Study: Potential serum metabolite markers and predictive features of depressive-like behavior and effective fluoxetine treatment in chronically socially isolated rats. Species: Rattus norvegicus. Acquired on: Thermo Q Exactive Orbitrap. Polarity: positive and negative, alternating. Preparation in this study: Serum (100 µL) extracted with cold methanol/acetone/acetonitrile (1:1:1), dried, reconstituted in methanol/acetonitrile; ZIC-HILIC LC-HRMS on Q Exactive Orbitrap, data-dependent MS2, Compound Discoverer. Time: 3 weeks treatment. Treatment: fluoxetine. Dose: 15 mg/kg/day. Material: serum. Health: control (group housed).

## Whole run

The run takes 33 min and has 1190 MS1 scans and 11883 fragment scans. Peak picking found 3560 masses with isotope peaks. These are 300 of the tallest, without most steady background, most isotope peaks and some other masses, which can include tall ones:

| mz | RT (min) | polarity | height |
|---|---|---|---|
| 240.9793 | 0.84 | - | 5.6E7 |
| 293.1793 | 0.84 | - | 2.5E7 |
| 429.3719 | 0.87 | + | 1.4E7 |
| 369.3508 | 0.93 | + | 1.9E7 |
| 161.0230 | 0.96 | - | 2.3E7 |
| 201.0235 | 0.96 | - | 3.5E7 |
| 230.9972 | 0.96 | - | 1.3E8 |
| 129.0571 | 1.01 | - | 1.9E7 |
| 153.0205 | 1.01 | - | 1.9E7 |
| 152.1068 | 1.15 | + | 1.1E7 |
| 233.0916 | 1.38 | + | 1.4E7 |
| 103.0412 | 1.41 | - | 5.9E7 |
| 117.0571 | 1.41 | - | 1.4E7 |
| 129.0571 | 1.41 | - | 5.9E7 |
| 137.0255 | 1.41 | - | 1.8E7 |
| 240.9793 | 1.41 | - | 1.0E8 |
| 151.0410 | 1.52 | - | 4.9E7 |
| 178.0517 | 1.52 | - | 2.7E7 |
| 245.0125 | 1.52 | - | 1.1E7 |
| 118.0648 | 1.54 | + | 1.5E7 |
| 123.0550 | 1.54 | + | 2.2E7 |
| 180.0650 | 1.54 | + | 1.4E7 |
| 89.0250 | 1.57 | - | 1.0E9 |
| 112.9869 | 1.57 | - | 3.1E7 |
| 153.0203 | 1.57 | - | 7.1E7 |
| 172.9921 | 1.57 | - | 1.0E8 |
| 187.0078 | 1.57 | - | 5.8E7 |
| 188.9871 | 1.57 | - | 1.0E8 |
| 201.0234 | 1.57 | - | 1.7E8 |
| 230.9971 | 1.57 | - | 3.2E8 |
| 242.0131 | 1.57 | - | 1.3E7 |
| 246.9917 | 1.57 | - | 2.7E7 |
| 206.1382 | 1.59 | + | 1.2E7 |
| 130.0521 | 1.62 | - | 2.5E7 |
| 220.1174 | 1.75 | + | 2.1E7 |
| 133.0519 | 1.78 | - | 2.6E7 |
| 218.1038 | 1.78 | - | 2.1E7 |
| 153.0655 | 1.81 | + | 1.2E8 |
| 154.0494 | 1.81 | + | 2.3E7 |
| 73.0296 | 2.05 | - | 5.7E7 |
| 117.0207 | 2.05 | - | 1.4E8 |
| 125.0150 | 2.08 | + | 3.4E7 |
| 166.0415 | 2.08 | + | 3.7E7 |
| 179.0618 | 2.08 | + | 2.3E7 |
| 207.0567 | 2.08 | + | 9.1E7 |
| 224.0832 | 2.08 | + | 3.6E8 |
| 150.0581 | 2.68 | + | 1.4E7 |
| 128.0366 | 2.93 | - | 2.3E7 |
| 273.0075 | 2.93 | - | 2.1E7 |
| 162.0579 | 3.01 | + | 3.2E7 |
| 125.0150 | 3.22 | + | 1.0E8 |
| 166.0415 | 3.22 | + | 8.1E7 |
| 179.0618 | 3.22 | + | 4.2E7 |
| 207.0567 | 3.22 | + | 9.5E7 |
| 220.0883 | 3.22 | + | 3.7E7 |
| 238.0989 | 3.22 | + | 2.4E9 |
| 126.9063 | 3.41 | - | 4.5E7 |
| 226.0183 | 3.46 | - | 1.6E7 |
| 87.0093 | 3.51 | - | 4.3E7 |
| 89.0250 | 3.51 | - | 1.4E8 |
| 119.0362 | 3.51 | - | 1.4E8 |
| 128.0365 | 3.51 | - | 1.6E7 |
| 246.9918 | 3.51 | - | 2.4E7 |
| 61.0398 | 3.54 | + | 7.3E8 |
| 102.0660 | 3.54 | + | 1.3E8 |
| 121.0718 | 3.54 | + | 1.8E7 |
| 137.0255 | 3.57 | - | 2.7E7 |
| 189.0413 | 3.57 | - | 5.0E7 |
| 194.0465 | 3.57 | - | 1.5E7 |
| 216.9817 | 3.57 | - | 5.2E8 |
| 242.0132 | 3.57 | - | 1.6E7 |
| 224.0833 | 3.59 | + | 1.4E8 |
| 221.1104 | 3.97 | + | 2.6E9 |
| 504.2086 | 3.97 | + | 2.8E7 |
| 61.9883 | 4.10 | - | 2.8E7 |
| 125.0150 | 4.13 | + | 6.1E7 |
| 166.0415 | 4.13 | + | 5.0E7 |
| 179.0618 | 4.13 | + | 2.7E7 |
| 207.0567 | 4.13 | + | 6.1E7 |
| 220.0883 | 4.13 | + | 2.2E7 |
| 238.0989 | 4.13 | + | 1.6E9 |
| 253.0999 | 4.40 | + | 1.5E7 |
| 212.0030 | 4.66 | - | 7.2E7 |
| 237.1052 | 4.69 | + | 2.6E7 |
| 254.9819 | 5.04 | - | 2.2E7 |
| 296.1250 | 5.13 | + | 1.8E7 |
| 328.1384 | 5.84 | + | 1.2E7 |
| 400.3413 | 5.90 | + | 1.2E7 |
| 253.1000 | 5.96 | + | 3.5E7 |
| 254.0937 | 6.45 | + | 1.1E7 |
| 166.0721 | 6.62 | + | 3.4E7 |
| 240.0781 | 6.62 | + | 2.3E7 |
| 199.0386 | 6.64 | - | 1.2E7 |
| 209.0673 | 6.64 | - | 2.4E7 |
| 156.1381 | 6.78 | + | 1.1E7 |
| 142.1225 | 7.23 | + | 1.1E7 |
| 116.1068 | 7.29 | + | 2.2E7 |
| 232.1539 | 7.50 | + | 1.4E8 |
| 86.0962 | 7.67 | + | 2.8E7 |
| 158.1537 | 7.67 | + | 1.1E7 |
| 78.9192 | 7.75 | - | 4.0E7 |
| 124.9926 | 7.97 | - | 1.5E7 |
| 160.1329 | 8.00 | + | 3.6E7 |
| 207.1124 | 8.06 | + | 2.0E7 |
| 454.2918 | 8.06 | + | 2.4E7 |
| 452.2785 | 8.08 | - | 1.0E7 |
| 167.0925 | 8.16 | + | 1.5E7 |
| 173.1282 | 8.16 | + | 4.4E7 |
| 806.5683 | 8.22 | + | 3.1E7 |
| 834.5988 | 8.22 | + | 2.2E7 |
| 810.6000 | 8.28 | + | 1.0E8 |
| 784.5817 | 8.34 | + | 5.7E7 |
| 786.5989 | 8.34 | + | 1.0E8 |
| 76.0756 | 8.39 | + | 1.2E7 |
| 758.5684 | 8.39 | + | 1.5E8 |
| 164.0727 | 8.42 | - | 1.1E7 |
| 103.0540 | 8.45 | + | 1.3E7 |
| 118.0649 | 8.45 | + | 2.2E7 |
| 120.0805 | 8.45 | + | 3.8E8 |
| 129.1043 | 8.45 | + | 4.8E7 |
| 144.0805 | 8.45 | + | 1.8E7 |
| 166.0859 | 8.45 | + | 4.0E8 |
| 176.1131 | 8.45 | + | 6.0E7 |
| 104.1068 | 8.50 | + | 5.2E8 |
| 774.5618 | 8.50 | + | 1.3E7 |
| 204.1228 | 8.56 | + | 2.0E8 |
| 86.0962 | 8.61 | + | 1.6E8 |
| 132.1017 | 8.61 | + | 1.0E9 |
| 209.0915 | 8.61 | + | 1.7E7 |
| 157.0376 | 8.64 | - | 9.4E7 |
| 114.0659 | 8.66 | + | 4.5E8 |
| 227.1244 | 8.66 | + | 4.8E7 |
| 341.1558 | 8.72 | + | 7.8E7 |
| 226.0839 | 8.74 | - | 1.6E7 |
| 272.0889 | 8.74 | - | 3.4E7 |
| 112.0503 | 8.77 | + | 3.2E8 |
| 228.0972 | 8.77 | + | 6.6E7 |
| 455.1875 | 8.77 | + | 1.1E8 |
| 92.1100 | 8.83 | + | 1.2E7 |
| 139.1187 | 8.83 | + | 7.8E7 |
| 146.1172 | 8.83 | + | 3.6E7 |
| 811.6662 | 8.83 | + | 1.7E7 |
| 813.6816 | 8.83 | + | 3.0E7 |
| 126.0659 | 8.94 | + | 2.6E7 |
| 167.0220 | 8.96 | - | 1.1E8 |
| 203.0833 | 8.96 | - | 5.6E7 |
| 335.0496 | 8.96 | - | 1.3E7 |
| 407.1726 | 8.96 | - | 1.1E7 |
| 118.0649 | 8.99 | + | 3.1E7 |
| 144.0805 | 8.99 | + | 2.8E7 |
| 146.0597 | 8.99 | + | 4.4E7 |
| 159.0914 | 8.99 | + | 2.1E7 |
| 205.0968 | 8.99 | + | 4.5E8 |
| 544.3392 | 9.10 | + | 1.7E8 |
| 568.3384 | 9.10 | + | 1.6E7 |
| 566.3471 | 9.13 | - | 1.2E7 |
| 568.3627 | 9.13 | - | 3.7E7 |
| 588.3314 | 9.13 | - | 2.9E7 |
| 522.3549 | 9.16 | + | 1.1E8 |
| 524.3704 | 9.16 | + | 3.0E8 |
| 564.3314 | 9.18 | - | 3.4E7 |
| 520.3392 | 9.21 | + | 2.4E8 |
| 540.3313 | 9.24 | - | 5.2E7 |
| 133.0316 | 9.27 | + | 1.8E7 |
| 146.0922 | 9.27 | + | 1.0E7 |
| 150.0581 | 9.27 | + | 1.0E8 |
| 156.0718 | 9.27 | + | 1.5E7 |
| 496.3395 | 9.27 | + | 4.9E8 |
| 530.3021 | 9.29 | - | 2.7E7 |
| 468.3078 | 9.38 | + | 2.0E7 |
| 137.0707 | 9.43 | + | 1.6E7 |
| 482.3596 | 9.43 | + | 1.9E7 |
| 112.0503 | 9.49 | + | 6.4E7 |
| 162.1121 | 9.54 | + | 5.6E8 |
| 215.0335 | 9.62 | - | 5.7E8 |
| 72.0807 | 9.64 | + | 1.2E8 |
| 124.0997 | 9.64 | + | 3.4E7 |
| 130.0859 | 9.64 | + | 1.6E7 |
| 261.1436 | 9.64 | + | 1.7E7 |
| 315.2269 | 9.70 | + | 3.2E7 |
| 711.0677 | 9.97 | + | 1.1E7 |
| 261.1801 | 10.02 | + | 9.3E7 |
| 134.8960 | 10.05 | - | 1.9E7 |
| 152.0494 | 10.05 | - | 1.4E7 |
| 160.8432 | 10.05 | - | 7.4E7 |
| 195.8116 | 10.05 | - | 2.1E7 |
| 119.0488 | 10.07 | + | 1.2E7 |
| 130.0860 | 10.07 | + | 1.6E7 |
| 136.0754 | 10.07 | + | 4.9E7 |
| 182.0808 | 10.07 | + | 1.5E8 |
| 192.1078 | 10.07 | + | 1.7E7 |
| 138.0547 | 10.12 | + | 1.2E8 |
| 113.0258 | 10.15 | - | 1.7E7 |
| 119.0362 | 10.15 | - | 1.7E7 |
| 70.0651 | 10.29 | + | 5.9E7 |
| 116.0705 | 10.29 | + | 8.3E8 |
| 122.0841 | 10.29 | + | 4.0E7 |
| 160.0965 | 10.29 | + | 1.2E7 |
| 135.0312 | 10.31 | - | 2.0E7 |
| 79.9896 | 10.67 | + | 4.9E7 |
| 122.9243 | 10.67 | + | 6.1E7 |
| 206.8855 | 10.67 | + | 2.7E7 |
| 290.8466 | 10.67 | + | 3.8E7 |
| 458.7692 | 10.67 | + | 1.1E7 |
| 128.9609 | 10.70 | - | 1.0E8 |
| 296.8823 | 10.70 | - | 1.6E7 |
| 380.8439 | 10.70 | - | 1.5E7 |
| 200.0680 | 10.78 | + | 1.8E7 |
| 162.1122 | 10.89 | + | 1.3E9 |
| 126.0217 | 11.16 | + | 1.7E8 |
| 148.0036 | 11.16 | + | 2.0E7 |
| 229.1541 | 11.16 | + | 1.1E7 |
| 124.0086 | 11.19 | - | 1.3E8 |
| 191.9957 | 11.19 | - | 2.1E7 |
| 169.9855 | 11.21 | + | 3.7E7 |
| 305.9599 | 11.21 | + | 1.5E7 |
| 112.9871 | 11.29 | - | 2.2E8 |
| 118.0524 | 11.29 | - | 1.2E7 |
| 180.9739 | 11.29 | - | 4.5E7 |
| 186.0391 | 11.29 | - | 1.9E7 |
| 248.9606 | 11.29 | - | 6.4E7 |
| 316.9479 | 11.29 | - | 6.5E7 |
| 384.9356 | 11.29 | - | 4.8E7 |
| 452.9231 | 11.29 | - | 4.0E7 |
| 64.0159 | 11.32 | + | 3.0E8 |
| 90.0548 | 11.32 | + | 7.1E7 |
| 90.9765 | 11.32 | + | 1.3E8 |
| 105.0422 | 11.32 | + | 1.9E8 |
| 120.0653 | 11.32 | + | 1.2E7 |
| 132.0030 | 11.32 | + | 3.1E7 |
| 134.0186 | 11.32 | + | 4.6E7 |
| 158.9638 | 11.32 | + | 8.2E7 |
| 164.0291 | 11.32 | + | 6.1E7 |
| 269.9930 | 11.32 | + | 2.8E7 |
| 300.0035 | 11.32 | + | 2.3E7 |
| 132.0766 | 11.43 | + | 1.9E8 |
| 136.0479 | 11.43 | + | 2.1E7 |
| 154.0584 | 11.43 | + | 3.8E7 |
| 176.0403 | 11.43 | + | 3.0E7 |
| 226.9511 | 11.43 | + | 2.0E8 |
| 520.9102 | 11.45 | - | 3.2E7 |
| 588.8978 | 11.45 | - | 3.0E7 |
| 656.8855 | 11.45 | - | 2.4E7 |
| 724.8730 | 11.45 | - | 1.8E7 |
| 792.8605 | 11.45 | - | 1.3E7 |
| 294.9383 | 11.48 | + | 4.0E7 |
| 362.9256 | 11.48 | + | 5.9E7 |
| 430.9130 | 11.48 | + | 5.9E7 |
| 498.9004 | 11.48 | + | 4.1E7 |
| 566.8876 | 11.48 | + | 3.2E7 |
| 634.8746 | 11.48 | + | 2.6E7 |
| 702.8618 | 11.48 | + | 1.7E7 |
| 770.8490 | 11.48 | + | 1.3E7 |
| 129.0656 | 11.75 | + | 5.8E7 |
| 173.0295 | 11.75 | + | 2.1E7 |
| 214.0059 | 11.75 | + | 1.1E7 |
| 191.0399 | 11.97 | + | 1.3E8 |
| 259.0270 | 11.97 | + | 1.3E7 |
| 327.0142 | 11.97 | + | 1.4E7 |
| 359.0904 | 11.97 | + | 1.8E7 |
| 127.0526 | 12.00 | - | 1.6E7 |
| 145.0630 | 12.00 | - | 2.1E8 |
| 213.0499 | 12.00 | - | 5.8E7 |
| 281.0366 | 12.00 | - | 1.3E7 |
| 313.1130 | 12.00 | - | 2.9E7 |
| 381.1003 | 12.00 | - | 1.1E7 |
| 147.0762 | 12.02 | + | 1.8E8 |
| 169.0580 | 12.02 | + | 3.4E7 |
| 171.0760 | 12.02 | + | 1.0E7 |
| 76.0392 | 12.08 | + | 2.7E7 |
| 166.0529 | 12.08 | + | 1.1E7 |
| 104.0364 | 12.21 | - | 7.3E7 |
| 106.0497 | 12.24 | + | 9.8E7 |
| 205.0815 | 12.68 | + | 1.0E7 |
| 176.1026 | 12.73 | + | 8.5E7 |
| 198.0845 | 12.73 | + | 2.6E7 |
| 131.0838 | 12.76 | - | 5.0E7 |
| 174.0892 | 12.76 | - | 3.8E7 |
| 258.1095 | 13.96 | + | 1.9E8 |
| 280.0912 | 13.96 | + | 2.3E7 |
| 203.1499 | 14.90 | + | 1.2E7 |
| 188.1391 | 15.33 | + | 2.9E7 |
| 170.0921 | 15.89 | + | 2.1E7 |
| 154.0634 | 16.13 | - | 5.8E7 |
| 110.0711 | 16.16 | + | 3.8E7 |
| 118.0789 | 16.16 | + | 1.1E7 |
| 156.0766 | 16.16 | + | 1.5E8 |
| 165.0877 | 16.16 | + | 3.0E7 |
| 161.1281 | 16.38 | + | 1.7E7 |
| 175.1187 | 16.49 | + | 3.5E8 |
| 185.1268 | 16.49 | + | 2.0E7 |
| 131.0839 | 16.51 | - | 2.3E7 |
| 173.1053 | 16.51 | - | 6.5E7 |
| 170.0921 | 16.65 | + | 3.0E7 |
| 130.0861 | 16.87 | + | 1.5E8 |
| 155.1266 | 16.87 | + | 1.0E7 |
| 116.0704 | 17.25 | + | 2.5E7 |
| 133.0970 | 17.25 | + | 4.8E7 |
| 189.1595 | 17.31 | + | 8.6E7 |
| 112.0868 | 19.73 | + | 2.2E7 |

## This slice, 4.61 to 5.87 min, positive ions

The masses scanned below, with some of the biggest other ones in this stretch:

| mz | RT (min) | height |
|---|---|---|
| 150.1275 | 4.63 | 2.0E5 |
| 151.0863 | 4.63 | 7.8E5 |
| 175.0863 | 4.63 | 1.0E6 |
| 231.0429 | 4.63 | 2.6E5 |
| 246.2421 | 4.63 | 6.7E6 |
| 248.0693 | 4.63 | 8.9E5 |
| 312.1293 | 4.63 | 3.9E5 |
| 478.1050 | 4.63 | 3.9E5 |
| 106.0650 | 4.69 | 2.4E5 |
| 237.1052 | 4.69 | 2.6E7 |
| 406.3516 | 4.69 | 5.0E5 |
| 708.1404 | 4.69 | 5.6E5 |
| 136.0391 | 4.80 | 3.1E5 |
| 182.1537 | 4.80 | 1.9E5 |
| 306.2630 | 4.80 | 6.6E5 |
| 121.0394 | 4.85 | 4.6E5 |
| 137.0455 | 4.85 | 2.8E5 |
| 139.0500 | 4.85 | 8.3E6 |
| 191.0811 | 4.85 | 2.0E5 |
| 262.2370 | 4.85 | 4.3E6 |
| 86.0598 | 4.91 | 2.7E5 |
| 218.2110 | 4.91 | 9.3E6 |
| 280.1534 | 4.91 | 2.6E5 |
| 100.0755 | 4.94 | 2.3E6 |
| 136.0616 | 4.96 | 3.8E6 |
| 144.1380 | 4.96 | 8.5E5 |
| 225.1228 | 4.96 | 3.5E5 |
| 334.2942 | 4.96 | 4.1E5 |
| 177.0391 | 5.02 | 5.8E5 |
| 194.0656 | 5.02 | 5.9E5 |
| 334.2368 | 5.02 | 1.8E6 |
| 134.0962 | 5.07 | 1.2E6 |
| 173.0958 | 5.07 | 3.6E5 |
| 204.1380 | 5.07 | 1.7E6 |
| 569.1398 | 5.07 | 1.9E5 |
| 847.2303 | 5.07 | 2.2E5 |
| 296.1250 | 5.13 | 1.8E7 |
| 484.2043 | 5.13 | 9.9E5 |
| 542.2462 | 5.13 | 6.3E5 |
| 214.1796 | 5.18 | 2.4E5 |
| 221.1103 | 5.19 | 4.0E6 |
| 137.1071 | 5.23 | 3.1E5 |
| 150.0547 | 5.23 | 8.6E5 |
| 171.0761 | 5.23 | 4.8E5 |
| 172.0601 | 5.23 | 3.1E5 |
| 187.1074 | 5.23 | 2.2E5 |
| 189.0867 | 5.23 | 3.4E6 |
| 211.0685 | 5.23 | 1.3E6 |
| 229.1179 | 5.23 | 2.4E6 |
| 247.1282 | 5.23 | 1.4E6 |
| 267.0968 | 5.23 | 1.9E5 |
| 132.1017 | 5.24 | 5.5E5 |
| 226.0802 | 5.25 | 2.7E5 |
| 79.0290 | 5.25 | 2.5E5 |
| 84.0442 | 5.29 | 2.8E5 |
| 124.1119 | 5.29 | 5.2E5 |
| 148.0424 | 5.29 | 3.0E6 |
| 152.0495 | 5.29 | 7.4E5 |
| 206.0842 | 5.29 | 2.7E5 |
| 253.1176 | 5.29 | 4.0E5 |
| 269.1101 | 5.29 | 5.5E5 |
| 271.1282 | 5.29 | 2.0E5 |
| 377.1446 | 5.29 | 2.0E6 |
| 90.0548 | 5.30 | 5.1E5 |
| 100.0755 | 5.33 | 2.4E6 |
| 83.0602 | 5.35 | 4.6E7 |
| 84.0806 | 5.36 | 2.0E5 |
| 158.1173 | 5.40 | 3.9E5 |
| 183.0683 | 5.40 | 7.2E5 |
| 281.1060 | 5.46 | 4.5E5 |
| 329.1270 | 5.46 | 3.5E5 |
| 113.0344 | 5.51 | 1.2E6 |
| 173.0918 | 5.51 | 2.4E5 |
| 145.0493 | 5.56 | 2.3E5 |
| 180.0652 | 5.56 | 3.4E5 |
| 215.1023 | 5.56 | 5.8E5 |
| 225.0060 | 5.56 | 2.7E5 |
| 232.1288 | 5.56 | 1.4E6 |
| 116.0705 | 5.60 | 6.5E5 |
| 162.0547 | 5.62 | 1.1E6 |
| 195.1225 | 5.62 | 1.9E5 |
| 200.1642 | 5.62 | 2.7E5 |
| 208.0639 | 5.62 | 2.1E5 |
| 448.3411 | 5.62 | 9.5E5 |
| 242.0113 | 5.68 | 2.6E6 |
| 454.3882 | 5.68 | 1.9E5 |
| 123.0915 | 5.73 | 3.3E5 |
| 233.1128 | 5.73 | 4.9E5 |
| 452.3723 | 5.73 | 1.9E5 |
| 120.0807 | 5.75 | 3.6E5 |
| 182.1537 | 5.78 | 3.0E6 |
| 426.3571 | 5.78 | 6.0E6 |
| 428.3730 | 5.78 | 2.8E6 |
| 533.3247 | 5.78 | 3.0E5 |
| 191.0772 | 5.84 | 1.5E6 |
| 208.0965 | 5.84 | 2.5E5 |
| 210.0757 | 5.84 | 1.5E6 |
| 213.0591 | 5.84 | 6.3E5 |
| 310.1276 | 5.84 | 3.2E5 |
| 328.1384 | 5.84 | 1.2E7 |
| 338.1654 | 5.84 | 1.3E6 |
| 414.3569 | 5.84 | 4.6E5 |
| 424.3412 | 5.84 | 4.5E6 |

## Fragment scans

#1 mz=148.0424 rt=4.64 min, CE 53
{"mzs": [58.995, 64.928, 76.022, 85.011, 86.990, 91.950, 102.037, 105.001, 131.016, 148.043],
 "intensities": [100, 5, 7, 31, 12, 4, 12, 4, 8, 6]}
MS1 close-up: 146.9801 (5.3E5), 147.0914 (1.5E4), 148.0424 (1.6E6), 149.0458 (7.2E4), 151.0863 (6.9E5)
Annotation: Ion formula C5H10NO2S+; adduct and structure open. Class: Carboxylic acids and derivatives.
Peak assignments: 148.043 C5H10NO2S+ precursor | 131.016 C5H7O2S+ loss of NH3 | 102.037 C4H8NS+ loss of CH2O2 | 86.990 C3H3OS+ loss of C2H7NO | 85.011 C4H5S+ loss of CH5NO2 | 76.022 C2H6NS+ loss of C3H4O2 | 58.995 C2H3S+ loss of C3H7NO2

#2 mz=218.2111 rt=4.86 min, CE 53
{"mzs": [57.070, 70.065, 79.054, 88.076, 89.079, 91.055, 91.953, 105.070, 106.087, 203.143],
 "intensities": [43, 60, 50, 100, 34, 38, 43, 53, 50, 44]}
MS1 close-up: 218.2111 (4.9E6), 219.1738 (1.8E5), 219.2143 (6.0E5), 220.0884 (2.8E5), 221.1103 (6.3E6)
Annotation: Ion formula C12H28NO2+; adduct and structure open.

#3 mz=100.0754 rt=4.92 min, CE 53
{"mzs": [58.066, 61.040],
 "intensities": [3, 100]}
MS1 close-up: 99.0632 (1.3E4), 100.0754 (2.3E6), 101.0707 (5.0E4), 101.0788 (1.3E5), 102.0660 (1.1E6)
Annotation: Tentative composition C5H10NO+. A better scan would help confirm this. Some main peaks are unassigned, so the spectrum may be mixed.

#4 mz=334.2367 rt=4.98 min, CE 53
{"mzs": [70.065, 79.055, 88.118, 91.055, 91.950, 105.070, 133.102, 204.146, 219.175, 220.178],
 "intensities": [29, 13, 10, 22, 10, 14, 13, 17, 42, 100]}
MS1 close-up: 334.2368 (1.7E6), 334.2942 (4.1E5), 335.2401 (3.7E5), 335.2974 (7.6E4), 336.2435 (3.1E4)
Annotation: C20H32NO3+; most likely C20H31NO3 as [M+H]+. No structure assigned. A better scan would help confirm this.
Peak assignments: 219.175 C15H23O+ loss of C5H9NO2 | 133.102 C10H13+ | 105.070 C8H9+ | 91.055 C7H7+ | 79.055 C6H7+ | 70.065 C4H8N+
Ranked candidates for C20H31NO3 [M+H]+: CC(C)(C)c1cc(CN2CCCC2C(=O)O)cc(C(C)(C)C)c1O (in silico) (0.15) | none of these (0.85)

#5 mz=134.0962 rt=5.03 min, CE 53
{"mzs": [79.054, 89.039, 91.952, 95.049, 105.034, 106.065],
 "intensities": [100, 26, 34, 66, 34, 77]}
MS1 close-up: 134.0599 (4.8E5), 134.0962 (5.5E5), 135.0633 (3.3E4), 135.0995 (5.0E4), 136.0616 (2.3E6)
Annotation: Ion formula C9H12N+; adduct and structure open.
Peak assignments: 106.065 C7H8N+ loss of C2H4 | 89.039 C7H5+ loss of C2H7N | 79.054 C6H7+ loss of C3H5N
Ranked candidates for C9H11N [M+H]+: 1,2,3,4-Tetrahydroquinoline, c1ccc2c(c1)CCCN2 (0.27) | none of these (0.73)

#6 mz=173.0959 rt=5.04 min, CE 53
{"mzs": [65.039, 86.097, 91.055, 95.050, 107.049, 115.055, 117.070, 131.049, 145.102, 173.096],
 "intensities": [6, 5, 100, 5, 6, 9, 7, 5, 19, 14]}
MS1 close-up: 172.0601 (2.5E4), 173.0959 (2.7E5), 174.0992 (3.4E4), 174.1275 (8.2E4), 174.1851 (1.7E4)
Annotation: Ion formula C12H13O+; adduct and structure open. May be an in-source fragment.
Peak assignments: 173.096 C12H13O+ precursor | 145.102 C11H13+ loss of CO | 131.049 C9H7O+ loss of C3H6 | 117.070 C9H9+ loss of C3H4O | 115.055 C9H7+ loss of C3H6O | 107.049 C7H7O+ loss of C5H6 | 95.050 C6H7O+ loss of C6H6 | 91.055 C7H7+ loss of C5H6O | 65.039 C5H5+ loss of C7H8O

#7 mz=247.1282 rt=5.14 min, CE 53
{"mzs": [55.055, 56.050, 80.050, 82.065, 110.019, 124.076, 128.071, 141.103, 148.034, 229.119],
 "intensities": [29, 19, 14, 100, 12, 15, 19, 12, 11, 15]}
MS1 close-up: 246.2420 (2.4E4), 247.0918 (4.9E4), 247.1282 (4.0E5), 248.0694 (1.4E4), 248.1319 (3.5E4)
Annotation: C10H19N2O5+; most likely C10H18N2O5 as [M+H]+. No structure assigned. Class: Carboxylic acids and derivatives.
Peak assignments: 229.119 C10H17N2O4+ loss of H2O | 141.103 C7H13N2O+ loss of C3H6O4 | 128.071 C6H10NO2+ loss of C4H9NO3 | 124.076 C7H10NO+ loss of C3H9NO4 | 82.065 C5H8N+ loss of C5H11NO5 | 80.050 C5H6N+ loss of C5H13NO5 | 56.050 C3H6N+ loss of C7H13NO5 | 55.055 C4H7+ loss of C6H12N2O5

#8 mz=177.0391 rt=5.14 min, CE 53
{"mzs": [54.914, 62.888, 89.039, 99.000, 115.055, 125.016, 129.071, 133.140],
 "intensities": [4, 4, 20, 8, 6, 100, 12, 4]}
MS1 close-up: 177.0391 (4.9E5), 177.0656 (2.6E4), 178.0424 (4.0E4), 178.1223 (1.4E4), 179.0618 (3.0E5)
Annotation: Ion formula C6H9O6+; adduct and structure open. A better scan would help confirm this. Some main peaks are unassigned, so the spectrum may be mixed.

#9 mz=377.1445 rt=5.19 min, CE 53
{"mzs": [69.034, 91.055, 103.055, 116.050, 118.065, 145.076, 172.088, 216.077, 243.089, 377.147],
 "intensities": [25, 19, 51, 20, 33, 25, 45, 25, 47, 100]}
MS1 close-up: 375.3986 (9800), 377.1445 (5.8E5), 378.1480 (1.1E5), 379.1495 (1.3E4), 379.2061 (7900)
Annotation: [M+H]+ of C17H20N4O6. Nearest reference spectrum Riboflavin, Cc1cc2nc3c(=O)[nH]c(=O)nc-3n(CC(O)C(O)C(O)CO)c2cc1C; the fit is partial, so an isomer is as likely.
Peak assignments: 377.147 C17H21N4O6+ precursor | 243.089 C12H11N4O2+ loss of C5H10O4 | 216.077 C11H10N3O2+ loss of C6H11NO4 | 172.088 C10H10N3+ | 145.076 C9H9N2+ | 118.065 C8H8N+ | 116.050 C8H6N+ | 103.055 C8H7+ | 91.055 C7H7+ | 69.034 C4H5O+

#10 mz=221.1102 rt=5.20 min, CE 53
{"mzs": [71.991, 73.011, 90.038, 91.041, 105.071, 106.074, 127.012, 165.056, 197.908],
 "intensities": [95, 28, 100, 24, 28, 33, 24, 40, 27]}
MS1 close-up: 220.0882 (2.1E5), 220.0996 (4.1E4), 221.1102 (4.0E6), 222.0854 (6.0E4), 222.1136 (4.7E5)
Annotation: Likely Xylazine, Cc1cccc(C)c1NC1=NCCCS1 (C12H16N2S, [M+H]+). Class: Benzene and substituted derivatives.
Peak assignments: 105.071 C8H9+ (*c1c(C)cccc1C) | 90.038 C3H8NS+ loss of C9H9N | 73.011 C3H5S+ loss of C9H12N2 | 71.991 C2H2NS+ loss of C10H15N
Ranked candidates for C12H16N2S [M+H]+: Xylazine, Cc1cccc(C)c1NC1=NCCCS1 (0.88) | none of these (0.12)

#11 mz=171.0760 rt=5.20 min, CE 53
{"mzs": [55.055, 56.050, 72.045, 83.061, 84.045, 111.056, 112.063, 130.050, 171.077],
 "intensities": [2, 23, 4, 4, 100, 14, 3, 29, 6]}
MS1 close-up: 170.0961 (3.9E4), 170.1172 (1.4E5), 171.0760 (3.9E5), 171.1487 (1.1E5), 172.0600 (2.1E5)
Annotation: Ion formula C7H11N2O3+; adduct and structure open. Class: Carboxylic acids and derivatives.
Peak assignments: 171.077 C7H11N2O3+ precursor | 130.050 C5H8NO3+ loss of C2H3N | 111.056 C5H7N2O+ loss of C2H4O2 | 84.045 C4H6NO+ loss of C3H5NO2 | 56.050 C3H6N+ loss of C4H5NO3

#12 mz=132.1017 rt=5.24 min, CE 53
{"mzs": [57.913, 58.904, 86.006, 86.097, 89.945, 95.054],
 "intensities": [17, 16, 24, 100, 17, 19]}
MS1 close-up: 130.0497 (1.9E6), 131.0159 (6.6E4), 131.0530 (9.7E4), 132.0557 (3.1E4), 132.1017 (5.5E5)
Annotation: C6H14NO2+; most likely C6H13NO2 as [M+H]+. No structure assigned. Class: Carboxylic acids and derivatives.
Peak assignments: 86.097 C5H12N+ loss of CH2O2

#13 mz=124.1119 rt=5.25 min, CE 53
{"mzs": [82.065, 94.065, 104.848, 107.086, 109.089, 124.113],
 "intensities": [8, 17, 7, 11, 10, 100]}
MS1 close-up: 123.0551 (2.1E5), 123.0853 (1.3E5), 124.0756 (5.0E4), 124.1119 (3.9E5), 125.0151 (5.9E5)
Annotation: Ion formula C8H14N+; adduct and structure open.
Peak assignments: 124.113 C8H14N+ precursor | 107.086 C8H11+ loss of NH3 | 94.065 C6H8N+ loss of C2H6 | 82.065 C5H8N+ loss of C3H6
Ranked candidates for C8H13N [M+H]+: 5-methyl-4-propan-2-ylidene-2,3-dihydropyrrole, CC1=NCCC1=C(C)C (0.24) | none of these (0.76)

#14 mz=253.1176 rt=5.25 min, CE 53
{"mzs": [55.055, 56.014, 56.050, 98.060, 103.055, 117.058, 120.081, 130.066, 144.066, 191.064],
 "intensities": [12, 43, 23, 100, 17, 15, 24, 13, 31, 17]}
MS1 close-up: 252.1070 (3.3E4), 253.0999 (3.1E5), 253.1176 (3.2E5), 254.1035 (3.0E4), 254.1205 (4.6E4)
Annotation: Tentative composition C12H17N2O4+.
Peak assignments: 144.066 C6H10NO3+ loss of C6H7NO | 130.066 C9H8N+ loss of C3H9NO4 | 120.081 C8H10N+ loss of C4H7NO4 | 117.058 C8H7N+• | 103.055 C8H7+ loss of C4H10N2O4 | 98.060 C5H8NO+ loss of C7H9NO3 | 56.050 C3H6N+ loss of C9H11NO4 | 56.014 C2H2NO+ loss of C10H15NO3 | 55.055 C4H7+ loss of C8H10N2O4

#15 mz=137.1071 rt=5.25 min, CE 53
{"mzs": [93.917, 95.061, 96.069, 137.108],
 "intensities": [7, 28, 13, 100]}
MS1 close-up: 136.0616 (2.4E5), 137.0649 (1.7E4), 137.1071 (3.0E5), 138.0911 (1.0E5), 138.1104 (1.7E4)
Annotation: C8H13N2+; most likely C8H12N2 as [M+H]+. No structure assigned.
Peak assignments: 137.108 C8H13N2+ precursor | 95.061 C5H7N2+ loss of C3H6
Ranked candidates: 3-methyl-1-propan-2-ylpyrazin-1-ium, Cc1c[n+](C(C)C)ccn1 as [M]+ (0.07) | 2-(cyclopropylmethyl)-1-methylimidazole, Cn1ccnc1CC1CC1 as [M+H]+ (0.06) | none of these (0.87)

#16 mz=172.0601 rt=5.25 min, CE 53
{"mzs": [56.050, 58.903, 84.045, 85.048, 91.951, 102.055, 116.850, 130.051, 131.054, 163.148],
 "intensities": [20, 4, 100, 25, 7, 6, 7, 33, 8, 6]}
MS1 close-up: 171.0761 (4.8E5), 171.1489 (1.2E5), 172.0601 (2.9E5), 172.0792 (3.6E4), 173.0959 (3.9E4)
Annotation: Ion formula C7H10NO4+; adduct and structure open.
Peak assignments: 130.051 C5H8NO3+ loss of C2H2O | 102.055 C4H8NO2+ loss of C3H2O2 | 84.045 C4H6NO+ loss of C3H4O3 | 56.050 C3H6N+ loss of C4H4O4
Ranked candidates: 1-acetyl-5-oxopyrrolidine-2-carboxylic acid, CC(=O)N1C(=O)CCC1C(=O)O as [M+H]+ (0.12) | N-acetyl-dl-glutamic acid, CC(=O)NC(CCC(=O)O)C(=O)O as [M+H-H2O]+ (0.03) | none of these (0.85)

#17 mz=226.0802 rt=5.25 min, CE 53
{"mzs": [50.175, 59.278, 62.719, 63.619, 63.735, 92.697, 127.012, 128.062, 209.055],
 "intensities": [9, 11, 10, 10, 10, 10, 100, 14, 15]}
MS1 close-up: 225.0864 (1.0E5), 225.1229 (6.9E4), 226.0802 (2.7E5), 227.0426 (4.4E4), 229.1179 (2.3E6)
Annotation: Ion formula C12H15ClNO+; adduct and structure open. What was isolated is the M+2 isotope of that ion.

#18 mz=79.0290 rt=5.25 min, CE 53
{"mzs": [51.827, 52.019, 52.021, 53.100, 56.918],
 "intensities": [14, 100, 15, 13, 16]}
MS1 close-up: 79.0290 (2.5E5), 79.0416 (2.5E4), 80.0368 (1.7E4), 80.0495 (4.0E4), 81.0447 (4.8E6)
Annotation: C4H3N2+; most likely C4H2N2 as [M+H]+. No structure assigned.
Peak assignments: 52.019 C3H2N+ loss of HCN
Ranked candidates for C4H2N2 [M+H]+: fumaronitrile, N#CC=CC#N (0.24) | none of these (0.76)

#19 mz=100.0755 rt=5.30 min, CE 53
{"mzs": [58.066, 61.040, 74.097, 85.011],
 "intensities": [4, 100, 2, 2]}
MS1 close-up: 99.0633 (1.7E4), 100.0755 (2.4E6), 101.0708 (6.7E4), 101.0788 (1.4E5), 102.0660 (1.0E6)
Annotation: Tentative composition C5H10NO+. A better scan would help confirm this. Some main peaks are unassigned, so the spectrum may be mixed.

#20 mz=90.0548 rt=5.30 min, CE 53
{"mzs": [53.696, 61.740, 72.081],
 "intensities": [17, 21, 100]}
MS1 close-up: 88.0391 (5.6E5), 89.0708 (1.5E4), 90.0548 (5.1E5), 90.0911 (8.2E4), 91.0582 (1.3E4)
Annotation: Ion formula C3H8NO2+; adduct and structure open. A better scan would help confirm this. Some main peaks are unassigned, so the spectrum may be mixed.

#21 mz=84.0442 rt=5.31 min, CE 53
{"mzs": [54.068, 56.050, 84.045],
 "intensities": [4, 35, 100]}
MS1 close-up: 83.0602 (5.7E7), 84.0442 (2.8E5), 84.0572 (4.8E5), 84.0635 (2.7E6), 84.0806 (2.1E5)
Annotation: C4H6NO+; most likely C4H5NO as [M+H]+. No structure assigned. The spectrum may be mixed.
Peak assignments: 84.045 C4H6NO+ precursor | 56.050 C3H6N+ loss of CO

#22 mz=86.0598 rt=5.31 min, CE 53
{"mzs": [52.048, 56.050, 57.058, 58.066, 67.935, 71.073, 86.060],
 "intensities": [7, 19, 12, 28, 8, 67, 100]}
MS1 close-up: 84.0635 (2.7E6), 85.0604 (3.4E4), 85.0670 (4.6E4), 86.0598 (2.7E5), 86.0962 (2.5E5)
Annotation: C4H8NO+; most likely C4H7NO as [M+H]+. No structure assigned. The spectrum may be mixed.

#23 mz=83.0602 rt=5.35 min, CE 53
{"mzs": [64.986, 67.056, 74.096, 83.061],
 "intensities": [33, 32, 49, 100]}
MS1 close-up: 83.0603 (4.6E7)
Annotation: Tentative composition C4H7N2+. Some main peaks are unassigned, so the spectrum may be mixed.

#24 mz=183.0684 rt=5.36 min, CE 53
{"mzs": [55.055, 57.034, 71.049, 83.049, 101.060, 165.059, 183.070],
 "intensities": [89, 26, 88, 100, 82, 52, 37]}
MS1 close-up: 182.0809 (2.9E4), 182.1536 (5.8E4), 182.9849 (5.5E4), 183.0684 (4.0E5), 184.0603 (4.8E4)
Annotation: C6H15O4S+; most likely C6H14O4S as [M+H]+. No structure assigned.
Peak assignments: 183.070 C6H15O4S+ precursor | 165.059 C6H13O3S+ loss of H2O | 101.060 C5H9O2+ | 83.049 C5H7O+ | 71.049 C4H7O+ | 57.034 C3H5O+ | 55.055 C4H7+

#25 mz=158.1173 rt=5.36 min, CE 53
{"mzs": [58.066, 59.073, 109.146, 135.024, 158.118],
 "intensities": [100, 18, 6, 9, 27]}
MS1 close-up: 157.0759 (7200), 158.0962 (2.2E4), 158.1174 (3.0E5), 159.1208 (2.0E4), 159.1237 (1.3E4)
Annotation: Ion formula C8H16NO2+; adduct and structure open.
Peak assignments: 158.118 C8H16NO2+ precursor | 58.066 C3H8N+ loss of C5H8O2

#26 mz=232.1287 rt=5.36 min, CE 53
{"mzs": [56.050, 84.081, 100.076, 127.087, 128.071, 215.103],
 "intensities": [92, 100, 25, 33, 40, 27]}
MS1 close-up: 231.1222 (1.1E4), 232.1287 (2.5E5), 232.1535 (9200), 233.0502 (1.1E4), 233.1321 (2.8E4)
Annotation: C9H18N3O4+; most likely C9H17N3O4 as [M+H]+. No structure assigned. Class: Carboxylic acids and derivatives.
Peak assignments: 215.103 C9H15N2O4+ loss of NH3 | 128.071 C6H10NO2+ loss of C3H8N2O2 | 127.087 C6H11N2O+ loss of C3H7NO3 | 100.076 C5H10NO+ loss of C4H8N2O3 | 84.081 C5H10N+ loss of C4H8N2O4 | 56.050 C3H6N+ loss of C6H12N2O4
Ranked candidates: N-acetylhomocitrulline, CC(=O)NC(CCCCNC(N)=O)C(=O)O as [M+H]+ (0.35) | N6-[(2-Propynyloxy)carbonyl]-lysine, C#COC(=O)NCCCCC(N)C(=O)O as [M+NH4]+ (0.03) | none of these (0.62)

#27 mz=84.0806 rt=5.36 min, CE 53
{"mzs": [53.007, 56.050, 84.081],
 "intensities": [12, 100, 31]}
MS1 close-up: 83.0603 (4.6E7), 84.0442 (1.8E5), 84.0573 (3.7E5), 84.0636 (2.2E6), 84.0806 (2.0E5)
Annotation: Ion formula C5H10N+; adduct and structure open. May be an in-source fragment.
Peak assignments: 84.081 C5H10N+ precursor | 56.050 C3H6N+ loss of C2H4

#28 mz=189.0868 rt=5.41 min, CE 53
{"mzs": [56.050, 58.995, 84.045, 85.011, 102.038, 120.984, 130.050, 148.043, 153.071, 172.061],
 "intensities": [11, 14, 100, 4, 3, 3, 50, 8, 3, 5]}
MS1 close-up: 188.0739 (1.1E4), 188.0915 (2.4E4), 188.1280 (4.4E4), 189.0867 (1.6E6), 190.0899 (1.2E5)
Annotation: Tentatively Aceglutamide, CC(=O)NC(CCC(N)=O)C(=O)O or a related isomer (C7H12N2O4, [M+H]+). Class: Carboxylic acids and derivatives.
Peak assignments: 172.061 C7H10NO4+ loss of NH3 | 130.050 C5H8NO3+ loss of C2H5NO | 84.045 C4H6NO+ loss of C3H7NO3 | 56.050 C3H6N+ loss of C4H7NO4
Ranked candidates for C7H12N2O4 [M+H]+: Aceglutamide, CC(=O)NC(CCC(N)=O)C(=O)O (0.48) | none of these (0.52)

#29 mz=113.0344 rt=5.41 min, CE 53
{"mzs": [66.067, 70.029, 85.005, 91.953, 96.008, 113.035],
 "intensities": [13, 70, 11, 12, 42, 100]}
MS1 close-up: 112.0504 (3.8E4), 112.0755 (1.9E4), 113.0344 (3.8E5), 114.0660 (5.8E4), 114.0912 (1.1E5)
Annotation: C4H5N2O2+; most likely C4H4N2O2 as [M+H]+. No structure assigned.
Peak assignments: 113.035 C4H5N2O2+ precursor | 96.008 C4H2NO2+ loss of NH3 | 70.029 C3H4NO+ loss of HNCO
Ranked candidates for C4H4N2O2 [M+H]+: Uracil, O=c1cc[nH]c(=O)[nH]1 (0.41) | none of these (0.59)

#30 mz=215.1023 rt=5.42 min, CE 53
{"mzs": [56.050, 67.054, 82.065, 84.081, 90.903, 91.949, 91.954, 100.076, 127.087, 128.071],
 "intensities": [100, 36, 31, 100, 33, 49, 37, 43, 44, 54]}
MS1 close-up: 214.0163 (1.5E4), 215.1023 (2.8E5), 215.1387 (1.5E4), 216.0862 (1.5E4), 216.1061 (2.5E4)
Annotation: Appears at about the same time as scan 26, and the two masses fit one molecule, C9H17N3O4, as [M+H]+ there and [M+H-NH3]+ here. That would make the ion C9H15N2O4+.
Peak assignments: 128.071 C6H10NO2+ loss of C3H5NO2 | 127.087 C6H11N2O+ loss of C3H4O3 | 100.076 C5H10NO+ loss of C4H5NO3 | 84.081 C5H10N+ loss of C4H5NO4 | 82.065 C5H8N+ loss of C4H7NO4 | 67.054 C5H7+ loss of C4H8N2O4 | 56.050 C3H6N+ loss of C6H9NO4

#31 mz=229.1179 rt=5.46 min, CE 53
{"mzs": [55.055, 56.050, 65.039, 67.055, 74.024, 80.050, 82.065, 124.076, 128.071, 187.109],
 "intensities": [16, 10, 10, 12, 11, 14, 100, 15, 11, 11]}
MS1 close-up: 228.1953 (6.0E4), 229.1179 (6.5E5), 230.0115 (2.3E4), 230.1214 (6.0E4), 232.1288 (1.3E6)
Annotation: This mass peaks at the same time as that of scan 7, and the two masses fit one molecule, C10H18N2O5, as [M+H]+ there and [M+H-H2O]+ here. So this ion is probably C10H17N2O4+.
Peak assignments: 187.109 C8H15N2O3+ loss of C2H2O | 128.071 C6H10NO2+ loss of C4H7NO2 | 124.076 C7H10NO+ loss of C3H7NO3 | 82.065 C5H8N+ loss of C5H9NO4 | 80.050 C5H6N+ loss of C5H11NO4 | 74.024 C2H4NO2+ loss of C8H13NO2 | 67.055 C5H7+ loss of C5H10N2O4 | 65.039 C5H5+ loss of C5H12N2O4 | 56.050 C3H6N+ loss of C7H11NO4 | 55.055 C4H7+ loss of C6H10N2O4

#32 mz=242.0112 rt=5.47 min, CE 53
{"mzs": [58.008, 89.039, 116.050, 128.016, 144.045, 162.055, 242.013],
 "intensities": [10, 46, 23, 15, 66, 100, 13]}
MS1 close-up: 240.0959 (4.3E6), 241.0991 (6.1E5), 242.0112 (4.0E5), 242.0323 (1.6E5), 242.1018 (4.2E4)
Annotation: C9H8NO5S+; most likely C9H7NO5S as [M+H]+. No structure assigned.
Peak assignments: 242.013 C9H8NO5S+ precursor | 162.055 C9H8NO2+ loss of SO3 | 144.045 C9H6NO+ loss of H2O4S | 128.016 C5H6NOS+ loss of C4H2O4 | 116.050 C8H6N+ loss of CH2O5S | 89.039 C7H5+ loss of C2H3NO5S
Ranked candidates for C9H7NO5S [M+H]+: 2,8-Quinolinediol 2-sulfate, O=S(=O)(O)Oc1ccc2cccc(O)c2n1 (0.07) | O=S(=O)(O)Oc1cc(O)c2ccccc2n1 (in silico) (0.04) | none of these (0.89)

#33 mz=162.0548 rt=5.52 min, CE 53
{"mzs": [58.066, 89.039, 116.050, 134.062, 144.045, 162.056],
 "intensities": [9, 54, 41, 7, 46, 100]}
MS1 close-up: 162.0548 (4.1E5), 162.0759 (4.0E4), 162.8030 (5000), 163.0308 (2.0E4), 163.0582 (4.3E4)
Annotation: Ion formula C9H8NO2+; adduct and structure open.
Peak assignments: 162.056 C9H8NO2+ precursor | 144.045 C9H6NO+ loss of H2O | 116.050 C8H6N+ loss of CH2O2 | 89.039 C7H5+ loss of C2H3NO2

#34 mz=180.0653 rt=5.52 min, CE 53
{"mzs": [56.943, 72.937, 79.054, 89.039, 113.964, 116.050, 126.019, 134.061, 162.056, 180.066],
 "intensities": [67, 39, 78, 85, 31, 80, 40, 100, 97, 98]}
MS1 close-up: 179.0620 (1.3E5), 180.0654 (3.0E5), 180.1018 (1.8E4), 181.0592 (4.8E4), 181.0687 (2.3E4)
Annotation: C9H10NO3+; most likely C9H9NO3 as [M+H]+. No structure assigned.
Peak assignments: 180.066 C9H10NO3+ precursor | 162.056 C9H8NO2+ loss of H2O | 134.061 C8H8NO+ loss of CH2O2 | 126.019 C5H4NO3+ loss of C4H6 | 116.050 C8H6N+ loss of CH2O2 + H2O | 89.039 C7H5+ loss of C2H5NO3 | 79.054 C6H7+ loss of C3H3NO3

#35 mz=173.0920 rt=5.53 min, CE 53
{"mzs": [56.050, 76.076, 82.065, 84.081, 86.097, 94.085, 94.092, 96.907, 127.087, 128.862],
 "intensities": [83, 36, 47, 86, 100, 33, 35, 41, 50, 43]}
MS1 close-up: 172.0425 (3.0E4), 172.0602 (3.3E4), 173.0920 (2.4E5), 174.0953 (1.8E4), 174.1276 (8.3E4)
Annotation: Ion formula C7H13N2O3+; adduct and structure open.
Peak assignments: 127.087 C6H11N2O+ loss of CH2O2 | 86.097 C5H12N+ loss of C2HNO3 | 84.081 C5H10N+ loss of C2H3NO3 | 82.065 C5H8N+ loss of C2H5NO3 | 76.076 C3H10NO+ loss of C4H3NO2 | 56.050 C3H6N+ loss of C4H7NO3

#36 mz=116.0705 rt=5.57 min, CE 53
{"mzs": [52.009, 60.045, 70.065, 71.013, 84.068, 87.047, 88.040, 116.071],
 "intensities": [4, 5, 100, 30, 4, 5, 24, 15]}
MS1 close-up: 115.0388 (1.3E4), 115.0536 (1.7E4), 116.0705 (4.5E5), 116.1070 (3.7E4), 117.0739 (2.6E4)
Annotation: C5H10NO2+; most likely C5H9NO2 as [M+H]+. No structure assigned. Class: Carboxylic acids and derivatives.
Peak assignments: 116.071 C5H10NO2+ precursor | 88.040 C3H6NO2+ loss of C2H4 | 71.013 C3H3O2+ loss of C2H7N | 70.065 C4H8N+ loss of CH2O2 | 60.045 C2H6NO+ loss of C3H4O
Ranked candidates for C5H9NO2 [M+H]+: Proline, O=C(O)C1CCCN1 (0.41) | none of these (0.59)

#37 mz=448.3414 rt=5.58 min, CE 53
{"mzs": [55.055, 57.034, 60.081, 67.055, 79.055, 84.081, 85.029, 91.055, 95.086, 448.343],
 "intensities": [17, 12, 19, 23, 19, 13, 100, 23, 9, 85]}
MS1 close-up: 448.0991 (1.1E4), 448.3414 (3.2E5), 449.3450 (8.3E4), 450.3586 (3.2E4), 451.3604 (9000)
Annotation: [M+H]+ of C27H45NO4. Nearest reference: CAR 20:4; the fit is partial.
Peak assignments: 448.343 C27H46NO4+ precursor | 95.086 C7H11+ | 91.055 C7H7+ | 85.029 C4H5O2+ | 84.081 C5H10N+ | 79.055 C6H7+ | 67.055 C5H7+ | 60.081 C3H10N+ | 57.034 C3H5O+ | 55.055 C4H7+

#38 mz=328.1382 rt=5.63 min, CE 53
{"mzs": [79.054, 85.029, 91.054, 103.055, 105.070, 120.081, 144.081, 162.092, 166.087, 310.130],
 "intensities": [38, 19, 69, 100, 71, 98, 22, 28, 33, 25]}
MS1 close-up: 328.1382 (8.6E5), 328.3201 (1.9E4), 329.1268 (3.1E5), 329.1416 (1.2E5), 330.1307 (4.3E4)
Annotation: C15H22NO7+; most likely C15H21NO7 as [M+H]+. No structure assigned.
Peak assignments: 310.130 C15H20NO6+ loss of H2O | 166.087 C9H12NO2+ loss of C6H10O5 | 162.092 C10H12NO+ loss of C5H10O6 | 144.081 C10H10N+ loss of C5H12O7 | 120.081 C8H10N+ | 105.070 C8H9+ | 103.055 C8H7+ | 91.054 C7H7+ | 85.029 C4H5O2+ | 79.054 C6H7+
Ranked candidates for C15H21NO7 [M+H]+: O=CC(NC(Cc1ccccc1)C(=O)O)C(O)C(O)C(O)CO (0.13) | O=C(O)C(Cc1ccccc1)NC1OC(CO)C(O)C(O)C1O (in silico) (0.05) | none of these (0.82)

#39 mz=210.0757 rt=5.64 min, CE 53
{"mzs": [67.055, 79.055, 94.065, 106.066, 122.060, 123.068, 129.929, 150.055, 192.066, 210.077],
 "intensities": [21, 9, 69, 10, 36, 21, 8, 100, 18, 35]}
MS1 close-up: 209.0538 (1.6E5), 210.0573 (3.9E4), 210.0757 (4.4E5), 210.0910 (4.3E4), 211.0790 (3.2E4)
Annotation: C10H12NO4+; most likely C10H11NO4 as [M+H]+. No structure assigned. Class: Pyridines and derivatives.
Peak assignments: 210.077 C10H12NO4+ precursor | 192.066 C10H10NO3+ loss of H2O | 150.055 C8H8NO2+ loss of C2H4O2 | 123.068 C7H9NO+• | 122.060 C7H8NO+ loss of C3H4O3 | 106.066 C7H8N+ loss of C3H4O4 | 94.065 C6H8N+ loss of C4H4O4 | 79.055 C6H7+ loss of C4H5NO4 | 67.055 C5H7+ loss of C5H5NO4
Ranked candidates for C10H11NO4 [M+H]+: (4-formyl-5-hydroxy-6-methyl-3-pyridinyl)methyl acetate, CC(=O)OCc1cnc(C)c(O)c1C=O (in silico) (0.17) | 3-(4-formyl-5-hydroxy-6-methyl-3-pyridinyl)propanoic acid, Cc1ncc(CCC(=O)O)c(C=O)c1O (0.05) | none of these (0.78)

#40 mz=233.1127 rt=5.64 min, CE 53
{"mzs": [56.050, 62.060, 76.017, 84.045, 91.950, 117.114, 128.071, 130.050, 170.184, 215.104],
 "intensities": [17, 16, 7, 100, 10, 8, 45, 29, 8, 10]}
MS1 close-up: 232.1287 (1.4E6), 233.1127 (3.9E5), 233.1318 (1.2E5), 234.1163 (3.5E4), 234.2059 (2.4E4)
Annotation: C9H17N2O5+; most likely C9H16N2O5 as [M+H]+. No structure assigned. Class: Carboxylic acids and derivatives.
Peak assignments: 215.104 C9H15N2O4+ loss of H2O | 130.050 C5H8NO3+ loss of C4H9NO2 | 128.071 C6H10NO2+ loss of C3H7NO3 | 84.045 C4H6NO+ loss of C5H11NO4 | 62.060 C2H8NO+ loss of C7H9NO4 | 56.050 C3H6N+ loss of C6H11NO5
Ranked candidates for C9H16N2O5 [M+H]+: 2-acetamido-5-(2-hydroxyethylamino)-5-oxopentanoic acid, CC(=O)NC(CCC(=O)NCCO)C(=O)O (in silico) (0.16) | none of these (0.84)

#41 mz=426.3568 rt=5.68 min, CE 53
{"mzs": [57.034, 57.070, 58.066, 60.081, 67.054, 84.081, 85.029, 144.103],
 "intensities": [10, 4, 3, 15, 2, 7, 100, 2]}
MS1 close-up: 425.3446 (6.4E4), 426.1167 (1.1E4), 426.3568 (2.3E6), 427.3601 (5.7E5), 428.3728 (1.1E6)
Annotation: Ion formula C25H48NO4+; adduct and structure open. Class: Fatty Acyls.
Peak assignments: 85.029 C4H5O2+ | 84.081 C5H10N+ | 60.081 C3H10N+ | 57.034 C3H5O+

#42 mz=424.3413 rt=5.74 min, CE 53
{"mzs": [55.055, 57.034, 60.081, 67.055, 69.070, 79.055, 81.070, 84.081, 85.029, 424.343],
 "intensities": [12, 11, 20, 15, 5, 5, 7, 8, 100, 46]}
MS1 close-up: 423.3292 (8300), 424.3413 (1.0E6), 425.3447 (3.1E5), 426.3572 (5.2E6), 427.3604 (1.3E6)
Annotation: Ion formula C25H46NO4+; adduct and structure open. Class: Fatty Acyls.
Peak assignments: 424.343 C25H46NO4+ precursor | 85.029 C4H5O2+ | 84.081 C5H10N+ | 81.070 C6H9+ | 79.055 C6H7+ | 69.070 C5H9+ | 67.055 C5H7+ | 60.081 C3H10N+ | 57.034 C3H5O+ | 55.055 C4H7+

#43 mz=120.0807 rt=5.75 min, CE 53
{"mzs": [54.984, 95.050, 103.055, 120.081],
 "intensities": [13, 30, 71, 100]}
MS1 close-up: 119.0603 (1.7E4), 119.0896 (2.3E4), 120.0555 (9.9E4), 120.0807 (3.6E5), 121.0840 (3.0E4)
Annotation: Ion formula C8H10N+; adduct and structure open.
Peak assignments: 120.081 C8H10N+ precursor | 103.055 C8H7+ loss of NH3

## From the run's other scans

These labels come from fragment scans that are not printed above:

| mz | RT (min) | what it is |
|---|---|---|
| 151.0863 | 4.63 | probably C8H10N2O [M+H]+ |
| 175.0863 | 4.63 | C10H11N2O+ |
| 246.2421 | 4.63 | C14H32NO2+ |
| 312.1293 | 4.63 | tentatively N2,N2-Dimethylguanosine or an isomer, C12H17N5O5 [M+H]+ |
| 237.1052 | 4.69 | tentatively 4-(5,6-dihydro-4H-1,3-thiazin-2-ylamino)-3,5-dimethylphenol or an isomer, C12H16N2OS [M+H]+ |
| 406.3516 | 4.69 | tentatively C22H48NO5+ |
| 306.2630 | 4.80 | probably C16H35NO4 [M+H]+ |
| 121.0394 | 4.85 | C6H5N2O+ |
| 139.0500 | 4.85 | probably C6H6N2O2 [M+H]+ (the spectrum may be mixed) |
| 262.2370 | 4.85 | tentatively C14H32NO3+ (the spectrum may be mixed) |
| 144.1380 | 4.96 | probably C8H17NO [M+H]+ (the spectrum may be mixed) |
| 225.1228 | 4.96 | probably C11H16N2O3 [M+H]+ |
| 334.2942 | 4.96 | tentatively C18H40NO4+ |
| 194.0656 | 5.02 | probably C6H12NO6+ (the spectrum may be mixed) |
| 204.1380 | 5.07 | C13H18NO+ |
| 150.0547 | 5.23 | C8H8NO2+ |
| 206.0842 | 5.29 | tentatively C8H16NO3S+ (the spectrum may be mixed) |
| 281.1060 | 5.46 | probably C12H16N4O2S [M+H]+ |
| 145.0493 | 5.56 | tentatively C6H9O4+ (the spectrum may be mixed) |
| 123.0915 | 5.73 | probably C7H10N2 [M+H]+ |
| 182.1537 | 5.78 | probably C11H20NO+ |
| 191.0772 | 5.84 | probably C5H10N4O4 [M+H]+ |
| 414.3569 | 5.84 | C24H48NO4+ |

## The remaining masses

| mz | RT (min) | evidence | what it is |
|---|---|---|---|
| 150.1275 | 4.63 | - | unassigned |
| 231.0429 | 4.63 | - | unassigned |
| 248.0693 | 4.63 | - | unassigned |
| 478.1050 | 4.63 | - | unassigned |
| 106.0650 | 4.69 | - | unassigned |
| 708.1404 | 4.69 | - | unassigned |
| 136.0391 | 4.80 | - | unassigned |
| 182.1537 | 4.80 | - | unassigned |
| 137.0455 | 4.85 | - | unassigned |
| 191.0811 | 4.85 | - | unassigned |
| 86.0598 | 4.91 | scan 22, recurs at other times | probably C4H7NO [M+H]+ (the spectrum may be mixed) (perhaps background, or a peak's tail) |
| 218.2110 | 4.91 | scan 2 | probably C12H28NO2+ |
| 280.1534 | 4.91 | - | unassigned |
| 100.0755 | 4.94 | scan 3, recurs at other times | tentatively C5H10NO+ (the spectrum may be mixed) (perhaps background, or a peak's tail) |
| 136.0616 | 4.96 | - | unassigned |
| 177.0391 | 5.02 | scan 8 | probably C6H9O6+ (the spectrum may be mixed) |
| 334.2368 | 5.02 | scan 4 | probably C20H31NO3 [M+H]+ |
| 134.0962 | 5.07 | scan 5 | C9H12N+ |
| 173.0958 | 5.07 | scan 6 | C12H13O+ |
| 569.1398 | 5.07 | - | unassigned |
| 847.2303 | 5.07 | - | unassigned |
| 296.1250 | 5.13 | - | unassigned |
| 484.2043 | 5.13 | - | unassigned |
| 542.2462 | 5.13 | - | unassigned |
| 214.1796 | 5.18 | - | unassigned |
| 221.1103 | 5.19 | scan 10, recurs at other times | likely Xylazine, C12H16N2S [M+H]+ (perhaps background, or a peak's tail) |
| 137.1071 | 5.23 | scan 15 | probably C8H12N2 [M+H]+ |
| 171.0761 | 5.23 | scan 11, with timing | probably [M+H-H2O]+ of the molecule that gives 189.0867 (tentatively Aceglutamide or an isomer) |
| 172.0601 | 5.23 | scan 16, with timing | probably [M+H-NH3]+ of the molecule that gives 189.0867 (tentatively Aceglutamide or an isomer) |
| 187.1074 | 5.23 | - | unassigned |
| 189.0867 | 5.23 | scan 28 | tentatively Aceglutamide or an isomer, C7H12N2O4 [M+H]+ |
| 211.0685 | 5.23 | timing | probably [M+Na]+ of the molecule that gives 189.0867 (tentatively Aceglutamide or an isomer) |
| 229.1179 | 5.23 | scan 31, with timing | probably [M+H-H2O]+ of the molecule that gives 247.1282 (C10H18N2O5) |
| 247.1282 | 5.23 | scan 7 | probably C10H18N2O5 [M+H]+ |
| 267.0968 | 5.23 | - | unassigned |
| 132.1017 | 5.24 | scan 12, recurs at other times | probably C6H13NO2 [M+H]+ (perhaps background, or a peak's tail) |
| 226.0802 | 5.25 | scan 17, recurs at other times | perhaps an isotope peak of C12H15ClNO+ (perhaps background, or a peak's tail) |
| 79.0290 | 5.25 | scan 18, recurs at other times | probably C4H2N2 [M+H]+ (perhaps background, or a peak's tail) |
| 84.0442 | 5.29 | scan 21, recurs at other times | probably C4H5NO [M+H]+ (the spectrum may be mixed) (perhaps background, or a peak's tail) |
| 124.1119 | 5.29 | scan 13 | C8H14N+ |
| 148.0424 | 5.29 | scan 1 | C5H10NO2S+ |
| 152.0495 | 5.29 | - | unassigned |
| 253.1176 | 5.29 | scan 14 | tentatively C12H17N2O4+ |
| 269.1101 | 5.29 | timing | probably [M+Na]+ of the molecule that gives 247.1282 (C10H18N2O5) |
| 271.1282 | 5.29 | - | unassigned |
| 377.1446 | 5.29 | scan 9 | tentatively Riboflavin or an isomer, C17H20N4O6 [M+H]+ |
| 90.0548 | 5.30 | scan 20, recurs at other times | probably C3H8NO2+ (the spectrum may be mixed) (perhaps background, or a peak's tail) |
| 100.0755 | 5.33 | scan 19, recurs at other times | tentatively C5H10NO+ (the spectrum may be mixed) (perhaps background, or a peak's tail) |
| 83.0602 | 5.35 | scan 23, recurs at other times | tentatively C4H7N2+ (the spectrum may be mixed) (perhaps background, or a peak's tail) |
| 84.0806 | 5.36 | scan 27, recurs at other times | C5H10N+ (perhaps background, or a peak's tail) |
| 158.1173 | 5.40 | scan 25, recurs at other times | C8H16NO2+ (perhaps background, or a peak's tail) |
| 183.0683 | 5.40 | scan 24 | probably C6H14O4S [M+H]+ |
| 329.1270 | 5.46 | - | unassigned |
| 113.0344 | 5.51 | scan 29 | probably C4H4N2O2 [M+H]+ |
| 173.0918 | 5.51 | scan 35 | C7H13N2O3+ |
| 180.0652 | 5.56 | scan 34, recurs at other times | probably C9H9NO3 [M+H]+ (perhaps background, or a peak's tail) |
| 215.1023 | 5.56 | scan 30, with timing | probably [M+H-NH3]+ of the molecule that gives 232.1288 (C9H17N3O4) |
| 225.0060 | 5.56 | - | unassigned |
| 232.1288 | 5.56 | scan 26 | probably C9H17N3O4 [M+H]+ |
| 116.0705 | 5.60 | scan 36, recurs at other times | probably C5H9NO2 [M+H]+ (perhaps background, or a peak's tail) |
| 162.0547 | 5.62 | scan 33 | C9H8NO2+ |
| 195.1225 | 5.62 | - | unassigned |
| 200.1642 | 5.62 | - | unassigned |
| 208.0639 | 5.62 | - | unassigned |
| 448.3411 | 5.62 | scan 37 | tentatively CAR 20:4 or an isomer, C27H45NO4 [M+H]+ |
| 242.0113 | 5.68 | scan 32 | probably C9H7NO5S [M+H]+ |
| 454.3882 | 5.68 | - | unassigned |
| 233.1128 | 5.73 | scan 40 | probably C9H16N2O5 [M+H]+ |
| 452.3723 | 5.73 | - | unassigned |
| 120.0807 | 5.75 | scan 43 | C8H10N+ |
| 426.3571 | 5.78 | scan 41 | C25H48NO4+ |
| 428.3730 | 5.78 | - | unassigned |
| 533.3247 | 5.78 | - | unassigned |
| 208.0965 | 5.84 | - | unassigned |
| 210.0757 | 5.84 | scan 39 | probably C10H11NO4 [M+H]+ |
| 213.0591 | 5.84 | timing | probably [M+Na]+ of the molecule that gives 191.0772 (C5H10N4O4) |
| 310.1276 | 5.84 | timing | probably [M+H-H2O]+ of the molecule that gives 328.1384 (C15H21NO7) |
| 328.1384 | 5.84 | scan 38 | probably C15H21NO7 [M+H]+ |
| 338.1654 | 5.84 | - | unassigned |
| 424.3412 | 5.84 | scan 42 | C25H46NO4+ |

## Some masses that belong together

- At 5.23 min, 4 masses probably come from one molecule, tentatively Aceglutamide or an isomer (C7H12N2O4): 189.0867 [M+H]+, 211.0685 [M+Na]+, 171.0761 [M+H-H2O]+ and 172.0601 [M+H-NH3]+.
- At 5.23 min, 3 masses probably come from one molecule, C10H18N2O5: 247.1282 [M+H]+, 269.1101 [M+Na]+ and 229.1179 [M+H-H2O]+.
- At 5.56 min, 2 masses probably come from one molecule, C9H17N3O4: 232.1288 [M+H]+ and 215.1023 [M+H-NH3]+.
- At 5.84 min, 2 masses probably come from one molecule, C15H21NO7: 328.1384 [M+H]+ and 310.1276 [M+H-H2O]+.
- At 5.84 min, 2 masses probably come from one molecule, C5H10N4O4: 191.0772 [M+H]+ and 213.0591 [M+Na]+.